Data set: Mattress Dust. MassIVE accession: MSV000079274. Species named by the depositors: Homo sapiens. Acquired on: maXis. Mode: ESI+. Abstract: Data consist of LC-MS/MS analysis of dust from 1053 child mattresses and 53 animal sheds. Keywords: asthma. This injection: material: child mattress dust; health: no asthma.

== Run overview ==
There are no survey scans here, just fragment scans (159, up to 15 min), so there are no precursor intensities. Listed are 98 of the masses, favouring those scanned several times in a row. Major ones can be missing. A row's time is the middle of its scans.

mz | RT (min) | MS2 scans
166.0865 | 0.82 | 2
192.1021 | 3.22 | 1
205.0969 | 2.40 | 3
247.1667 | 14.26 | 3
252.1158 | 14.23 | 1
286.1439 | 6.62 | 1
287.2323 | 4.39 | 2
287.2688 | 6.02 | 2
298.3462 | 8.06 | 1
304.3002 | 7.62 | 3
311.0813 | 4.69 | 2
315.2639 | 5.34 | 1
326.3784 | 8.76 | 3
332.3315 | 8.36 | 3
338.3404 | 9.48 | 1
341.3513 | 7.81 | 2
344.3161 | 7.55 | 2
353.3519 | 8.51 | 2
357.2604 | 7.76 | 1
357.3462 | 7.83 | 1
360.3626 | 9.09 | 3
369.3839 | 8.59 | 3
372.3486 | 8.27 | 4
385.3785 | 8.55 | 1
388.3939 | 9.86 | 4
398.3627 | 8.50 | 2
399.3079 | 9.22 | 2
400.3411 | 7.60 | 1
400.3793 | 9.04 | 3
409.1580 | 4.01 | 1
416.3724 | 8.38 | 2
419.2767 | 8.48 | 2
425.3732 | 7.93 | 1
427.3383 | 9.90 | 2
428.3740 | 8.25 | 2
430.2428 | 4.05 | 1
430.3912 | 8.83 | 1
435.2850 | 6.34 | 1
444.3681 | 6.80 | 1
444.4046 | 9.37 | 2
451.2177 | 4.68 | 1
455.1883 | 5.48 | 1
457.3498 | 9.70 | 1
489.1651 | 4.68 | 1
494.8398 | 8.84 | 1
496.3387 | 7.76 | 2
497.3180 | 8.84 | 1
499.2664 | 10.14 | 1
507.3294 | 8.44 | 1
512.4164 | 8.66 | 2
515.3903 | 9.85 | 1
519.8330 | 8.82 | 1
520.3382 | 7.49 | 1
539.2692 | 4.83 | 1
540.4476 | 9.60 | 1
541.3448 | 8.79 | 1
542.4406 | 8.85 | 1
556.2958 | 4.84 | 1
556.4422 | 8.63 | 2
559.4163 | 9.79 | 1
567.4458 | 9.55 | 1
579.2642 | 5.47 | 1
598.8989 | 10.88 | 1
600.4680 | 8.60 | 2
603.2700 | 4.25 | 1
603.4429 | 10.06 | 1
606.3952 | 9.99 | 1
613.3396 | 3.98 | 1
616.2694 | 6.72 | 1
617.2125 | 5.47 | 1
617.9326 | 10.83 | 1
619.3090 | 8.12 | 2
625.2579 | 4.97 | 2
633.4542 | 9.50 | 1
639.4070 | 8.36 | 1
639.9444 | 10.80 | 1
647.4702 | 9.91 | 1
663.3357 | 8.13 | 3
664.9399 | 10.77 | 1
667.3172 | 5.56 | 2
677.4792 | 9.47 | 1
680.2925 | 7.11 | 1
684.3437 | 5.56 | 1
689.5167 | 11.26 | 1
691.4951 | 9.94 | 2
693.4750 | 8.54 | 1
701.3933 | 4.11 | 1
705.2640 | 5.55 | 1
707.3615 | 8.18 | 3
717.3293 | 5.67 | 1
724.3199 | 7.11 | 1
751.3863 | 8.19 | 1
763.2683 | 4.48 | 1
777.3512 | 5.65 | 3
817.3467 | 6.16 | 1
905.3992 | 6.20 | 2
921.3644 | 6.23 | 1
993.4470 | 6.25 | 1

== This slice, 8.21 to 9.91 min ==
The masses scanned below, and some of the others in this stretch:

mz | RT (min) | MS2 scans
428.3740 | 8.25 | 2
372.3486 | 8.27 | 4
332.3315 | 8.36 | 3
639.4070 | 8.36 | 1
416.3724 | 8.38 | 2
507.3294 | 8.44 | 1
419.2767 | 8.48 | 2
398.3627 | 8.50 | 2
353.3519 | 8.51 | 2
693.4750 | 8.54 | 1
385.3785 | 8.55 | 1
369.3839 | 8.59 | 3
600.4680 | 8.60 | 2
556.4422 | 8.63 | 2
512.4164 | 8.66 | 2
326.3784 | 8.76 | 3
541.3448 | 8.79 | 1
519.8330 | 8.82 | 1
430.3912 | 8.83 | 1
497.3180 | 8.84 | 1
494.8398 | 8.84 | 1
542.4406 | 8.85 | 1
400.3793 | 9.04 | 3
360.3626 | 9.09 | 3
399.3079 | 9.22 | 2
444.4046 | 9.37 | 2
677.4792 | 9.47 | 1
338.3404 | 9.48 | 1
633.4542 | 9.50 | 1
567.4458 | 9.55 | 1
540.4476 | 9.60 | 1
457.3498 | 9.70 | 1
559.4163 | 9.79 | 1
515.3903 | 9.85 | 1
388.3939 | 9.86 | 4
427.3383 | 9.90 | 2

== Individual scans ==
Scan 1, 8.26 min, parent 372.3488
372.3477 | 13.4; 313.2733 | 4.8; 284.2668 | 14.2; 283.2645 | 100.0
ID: Tentatively 2-hexadecanoyloxyethyl-(2-hydroxyethyl)-dimethylazanium, CCCCCCCCCCCCCCCC(=O)OCC[N+](C)(C)CCO or a related isomer (C22H46NO3, [M]+). Likely class: Organonitrogen compounds.
Peaks:
283.2645: C18H35O2+ (C4H11NO lost)
313.2733: C19H37O3+ (C3H9N lost)
372.3477: C22H46NO3+ precursor

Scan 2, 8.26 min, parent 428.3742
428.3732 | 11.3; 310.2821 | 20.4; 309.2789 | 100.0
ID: Tentatively CCCCCCCCC=CCCCCCCCC(=O)OCC[N+](C)(CCO)CCO or a related isomer (C25H50NO4, [M]+).
Peaks:
309.2789: C20H37O2+
428.3732: C25H50NO4+ precursor

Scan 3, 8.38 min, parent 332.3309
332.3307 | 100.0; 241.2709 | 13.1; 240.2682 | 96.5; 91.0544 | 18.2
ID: Benzyl-dimethyl-tetradecylammonium, CCCCCCCCCCCCCC[N+](C)(C)Cc1ccccc1 or a close isomer (C23H42N, [M]+). Likely class: Benzene and substituted derivatives.
Peaks:
91.0544: C7H7+
240.2682: C16H34N+ (C7H8 lost)
332.3307: C23H42N+ precursor

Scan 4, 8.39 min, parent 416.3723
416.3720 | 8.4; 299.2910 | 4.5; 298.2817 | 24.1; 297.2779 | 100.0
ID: Tentative composition C24H50NO4+.
Ranked candidates for C24H50NO4 [M]+:
CCCCCCCCCCCCCCCCC(=O)OCC[N+](C)(CCO)CCO (in silico) (11%)
other (89%)
Peaks:
297.2779: C19H37O2+
299.2910: C19H39O2+
416.3720: C24H50NO4+ precursor

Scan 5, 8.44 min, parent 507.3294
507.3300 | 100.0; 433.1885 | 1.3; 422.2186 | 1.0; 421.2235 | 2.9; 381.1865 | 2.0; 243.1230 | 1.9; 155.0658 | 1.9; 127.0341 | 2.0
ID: Composition C29H47O7+; not identified further. A better scan would help confirm this.
Ranked candidates for C29H46O7 [M+H]+:
CCCCCCCC(=O)OC1CCC2(C)OC2C(O)C2=C(C)C(=O)OC2(OC)CC(C)=CCCC1C (40%)
other (60%)
Peaks:
243.1230: C12H19O5+
381.1865: C20H29O7+
421.2235: C23H33O7+ (C6H14 lost)
507.3300: C29H47O7+ precursor

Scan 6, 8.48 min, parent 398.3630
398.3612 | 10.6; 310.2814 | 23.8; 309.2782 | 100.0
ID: Tentatively CCCCCCCCC=CCCCCCCCC(=O)OCC[N+](C)(C)CCO or a related isomer (C24H48NO3, [M]+).
Peaks:
309.2782: C20H37O2+ (C4H11NO lost)
398.3612: C24H48NO3+ precursor

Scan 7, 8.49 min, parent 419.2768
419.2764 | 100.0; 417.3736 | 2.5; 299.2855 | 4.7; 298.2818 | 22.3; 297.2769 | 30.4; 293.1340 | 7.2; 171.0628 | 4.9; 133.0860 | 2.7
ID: Tentative composition C23H40NaO5+. Another ion of the same compound would help confirm this.
Peaks:
171.0628: C6H12NaO4+
293.1340: C14H22NaO5+
297.2769: C19H37O2+
419.2764: C23H40NaO5+ precursor

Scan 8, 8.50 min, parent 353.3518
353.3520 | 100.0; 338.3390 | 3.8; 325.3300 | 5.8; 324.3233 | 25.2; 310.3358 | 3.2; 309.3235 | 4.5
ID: Ion C22H45N2O+, likely [M+H]+ of C22H44N2O; structure open.
Ranked candidates:
2-(2-heptadecyl-4,5-dihydroimidazol-1-yl)ethanol, CCCCCCCCCCCCCCCCCC1=NCCN1CCO as [M+H]+ (43%)
CCCCCCCCCCCCCCCC1=NCC[N+]1(CC)CCO as [M]+ (4%)
other (53%)
Peaks:
309.3235: C20H41N2+ (C2H4O lost)
324.3233: C21H42NO+ (CH3N lost)
353.3520: C22H45N2O+ precursor

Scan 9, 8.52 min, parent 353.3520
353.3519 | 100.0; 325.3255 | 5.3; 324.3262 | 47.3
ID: Tentative composition C22H45N2O+.
Peaks:
324.3262: C21H42NO+ (CH3N lost)
353.3519: C22H45N2O+ precursor

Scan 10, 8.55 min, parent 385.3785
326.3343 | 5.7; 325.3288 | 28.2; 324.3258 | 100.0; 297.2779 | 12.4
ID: Ion C23H49N2O2+, likely [M+H]+ of C23H48N2O2; structure open.
Ranked candidates for C23H48N2O2 [M+H]+:
N,N-dimethyl-3-(octadecanoylamino)propan-1-amine oxide, CCCCCCCCCCCCCCCCCC(=O)NCCC[N+](C)(C)[O-] (49%)
other (51%)
Peaks:
297.2779: C19H37O2+ (C4H12N2 lost)
324.3258: C21H42NO+ (C2H7NO lost)

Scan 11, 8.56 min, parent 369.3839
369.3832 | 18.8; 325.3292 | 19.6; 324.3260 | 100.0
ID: [M+H]+ of C23H48N2O; probably Stearamidopropyl dimethylamine, CCCCCCCCCCCCCCCCCC(=O)NCCCN(C)C or a near isomer. Likely class: Fatty Acyls.
Peaks:
324.3260: C21H42NO+ (C2H7N lost)
369.3832: C23H49N2O+ precursor

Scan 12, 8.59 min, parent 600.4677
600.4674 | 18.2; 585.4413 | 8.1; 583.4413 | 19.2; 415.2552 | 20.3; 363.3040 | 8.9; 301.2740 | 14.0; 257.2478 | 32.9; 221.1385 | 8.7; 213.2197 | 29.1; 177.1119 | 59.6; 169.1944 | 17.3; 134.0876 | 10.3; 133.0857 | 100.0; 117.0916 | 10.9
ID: Tentatively Polidocanol, CCCCCCCCCCCCOCCOCCOCCOCCOCCOCCOCCOCCOCCO or a related isomer (C30H62O10, [M+NH4]+). Likely class: Organooxygen compounds.
Peaks:
117.0916: C6H13O2+
133.0857: C6H13O3+
169.1944: C12H25+
177.1119: C8H17O4+
213.2197: C14H29O+
221.1385: C10H21O5+
257.2478: C16H33O2+
301.2740: C18H37O3+
415.2552: C18H39O10+
583.4413: C30H63O10+ (NH3 lost)
600.4674: C30H66NO10+ precursor

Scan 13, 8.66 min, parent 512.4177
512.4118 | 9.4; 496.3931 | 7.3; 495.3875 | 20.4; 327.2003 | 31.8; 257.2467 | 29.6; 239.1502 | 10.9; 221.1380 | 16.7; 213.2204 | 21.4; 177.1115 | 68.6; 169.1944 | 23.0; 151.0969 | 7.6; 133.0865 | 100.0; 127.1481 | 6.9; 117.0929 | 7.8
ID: Tentatively Dodecylheptaglycol, CCCCCCCCCCCCOCCOCCOCCOCCOCCOCCOCCO or a related isomer (C26H54O8, [M+NH4]+). Likely class: Organooxygen compounds.
Peaks:
127.1481: C9H19+
133.0865: C6H13O3+
151.0969: C6H15O4+
169.1944: C12H25+
177.1115: C8H17O4+
213.2204: C14H29O+
221.1380: C10H21O5+
239.1502: C10H23O6+
257.2467: C16H33O2+
327.2003: C14H31O8+
495.3875: C26H55O8+ (NH3 lost)
512.4118: C26H58NO8+ precursor

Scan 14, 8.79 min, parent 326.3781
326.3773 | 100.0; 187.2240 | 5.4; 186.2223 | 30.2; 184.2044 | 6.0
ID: Didecyl-dimethylammonium, CCCCCCCCCC[N+](C)(C)CCCCCCCCCC or a close isomer (C22H48N, [M]+). Likely class: Organonitrogen compounds.
Peaks:
184.2044: C12H26N+
186.2223: C12H28N+
326.3773: C22H48N+ precursor

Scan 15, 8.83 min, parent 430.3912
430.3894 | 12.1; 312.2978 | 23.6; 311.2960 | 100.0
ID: Tentatively bis(2-hydroxyethyl)-methyl-(2-octadecanoyloxyethyl)azanium, CCCCCCCCCCCCCCCCCC(=O)OCC[N+](C)(CCO)CCO or a related isomer (C25H52NO4, [M]+).
Peaks:
311.2960: C20H39O2+
430.3894: C25H52NO4+ precursor

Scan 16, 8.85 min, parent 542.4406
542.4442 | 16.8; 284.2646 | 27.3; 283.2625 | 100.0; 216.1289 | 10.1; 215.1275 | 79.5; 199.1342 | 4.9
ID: Tentative composition C31H60NO6+.
Ranked candidates for C31H60NO6 [M]+:
CCCCCCCCCCCCCCCC(=O)OCC[N+](C)(C)CCOC(=O)CCCCCCCC(=O)O (in silico) (15%)
other (85%)
Peaks:
199.1342: C11H19O3+
215.1275: C11H19O4+
283.2625: C18H35O2+
542.4442: C31H60NO6+ precursor

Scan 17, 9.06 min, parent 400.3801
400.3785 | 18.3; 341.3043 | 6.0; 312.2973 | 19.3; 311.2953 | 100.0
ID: Tentatively 2-hydroxyethyl-dimethyl-(2-octadecanoyloxyethyl)azanium, CCCCCCCCCCCCCCCCCC(=O)OCC[N+](C)(C)CCO or a related isomer (C24H50NO3, [M]+).
Peaks:
311.2953: C20H39O2+ (C4H11NO lost)
341.3043: C21H41O3+ (C3H9N lost)
400.3785: C24H50NO3+ precursor

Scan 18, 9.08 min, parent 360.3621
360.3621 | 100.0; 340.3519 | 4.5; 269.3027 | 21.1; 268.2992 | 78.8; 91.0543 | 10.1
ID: Cetalkonium, CCCCCCCCCCCCCCCC[N+](C)(C)Cc1ccccc1 or a close isomer (C25H46N, [M]+). Likely class: Benzene and substituted derivatives.
Peaks:
91.0543: C7H7+
268.2992: C18H38N+ (C7H8 lost)
360.3621: C25H46N+ precursor

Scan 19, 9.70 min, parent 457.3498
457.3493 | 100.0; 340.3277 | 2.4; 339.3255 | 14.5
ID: Ion C24H50NaO6+, likely [M+Na]+ of C24H50O6; structure open. Likely class: Organooxygen compounds. Another ion of the same compound would help confirm this.
Peaks:
339.3255: C22H43O2+
457.3493: C24H50NaO6+ precursor

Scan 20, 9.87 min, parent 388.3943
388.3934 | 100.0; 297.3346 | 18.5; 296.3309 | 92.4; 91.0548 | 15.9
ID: N-Benzyldimethylstearyl ammonium, CCCCCCCCCCCCCCCCCC[N+](C)(C)Cc1ccccc1 or a close isomer (C27H50N, [M]+). Likely class: Benzene and substituted derivatives.
Peaks:
91.0548: C7H7+
296.3309: C20H42N+ (C7H8 lost)
388.3934: C27H50N+ precursor

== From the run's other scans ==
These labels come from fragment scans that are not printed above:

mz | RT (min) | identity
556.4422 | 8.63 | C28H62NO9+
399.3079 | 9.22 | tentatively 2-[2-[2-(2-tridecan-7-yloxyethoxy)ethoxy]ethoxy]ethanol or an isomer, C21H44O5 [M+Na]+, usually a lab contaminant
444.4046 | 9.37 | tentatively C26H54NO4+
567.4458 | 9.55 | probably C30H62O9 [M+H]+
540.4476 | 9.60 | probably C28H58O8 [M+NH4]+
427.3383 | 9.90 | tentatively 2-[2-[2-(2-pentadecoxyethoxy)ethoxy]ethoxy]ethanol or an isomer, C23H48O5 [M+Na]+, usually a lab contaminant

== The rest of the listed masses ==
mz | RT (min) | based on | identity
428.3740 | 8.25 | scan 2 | tentatively CCCCCCCCC=CCCCCCCCC(=O)OCC[N+](C)(CCO)CCO or an isomer, C25H50NO4 [M]+, usually a lab contaminant
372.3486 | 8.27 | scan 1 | tentatively 2-hexadecanoyloxyethyl-(2-hydroxyethyl)-dimethylazanium or an isomer, C22H46NO3 [M]+
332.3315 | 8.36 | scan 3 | Benzyl-dimethyl-tetradecylammonium or an isomer, C23H42N [M]+, usually a lab contaminant
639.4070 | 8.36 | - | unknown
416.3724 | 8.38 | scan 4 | tentatively C24H50NO4+
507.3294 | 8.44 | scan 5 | probably C29H47O7+
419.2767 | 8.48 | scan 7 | tentatively C23H40NaO5+
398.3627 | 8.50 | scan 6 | tentatively CCCCCCCCC=CCCCCCCCC(=O)OCC[N+](C)(C)CCO or an isomer, C24H48NO3 [M]+, usually a lab contaminant
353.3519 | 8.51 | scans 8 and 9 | probably C22H44N2O [M+H]+
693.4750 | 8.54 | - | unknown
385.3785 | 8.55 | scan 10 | probably C23H48N2O2 [M+H]+
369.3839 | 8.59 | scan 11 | likely Stearamidopropyl dimethylamine or an isomer, C23H48N2O [M+H]+, usually a lab contaminant
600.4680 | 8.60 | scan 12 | tentatively Polidocanol or an isomer, C30H62O10 [M+NH4]+, usually a lab contaminant
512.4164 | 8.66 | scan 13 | tentatively Dodecylheptaglycol or an isomer, C26H54O8 [M+NH4]+, usually a lab contaminant
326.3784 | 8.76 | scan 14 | Didecyl-dimethylammonium or an isomer, C22H48N [M]+, usually a lab contaminant
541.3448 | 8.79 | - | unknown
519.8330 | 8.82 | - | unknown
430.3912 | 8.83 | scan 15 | tentatively bis(2-hydroxyethyl)-methyl-(2-octadecanoyloxyethyl)azanium or an isomer, C25H52NO4 [M]+, usually a lab contaminant
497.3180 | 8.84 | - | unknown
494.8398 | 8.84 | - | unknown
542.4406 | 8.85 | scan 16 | tentatively C31H60NO6+
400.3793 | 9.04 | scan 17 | tentatively 2-hydroxyethyl-dimethyl-(2-octadecanoyloxyethyl)azanium or an isomer, C24H50NO3 [M]+, usually a lab contaminant
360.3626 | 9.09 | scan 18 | Cetalkonium or an isomer, C25H46N [M]+, usually a lab contaminant
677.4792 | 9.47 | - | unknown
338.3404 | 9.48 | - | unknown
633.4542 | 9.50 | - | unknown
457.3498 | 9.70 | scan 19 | probably C24H50O6 [M+Na]+
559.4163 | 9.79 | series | likely a PEG-type polymer or detergent, in a series 44.026 Da apart in neutral mass
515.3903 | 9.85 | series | likely a PEG-type polymer or detergent, in a series 44.026 Da apart in neutral mass
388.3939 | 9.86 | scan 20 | N-Benzyldimethylstearyl ammonium or an isomer, C27H50N [M]+, usually a lab contaminant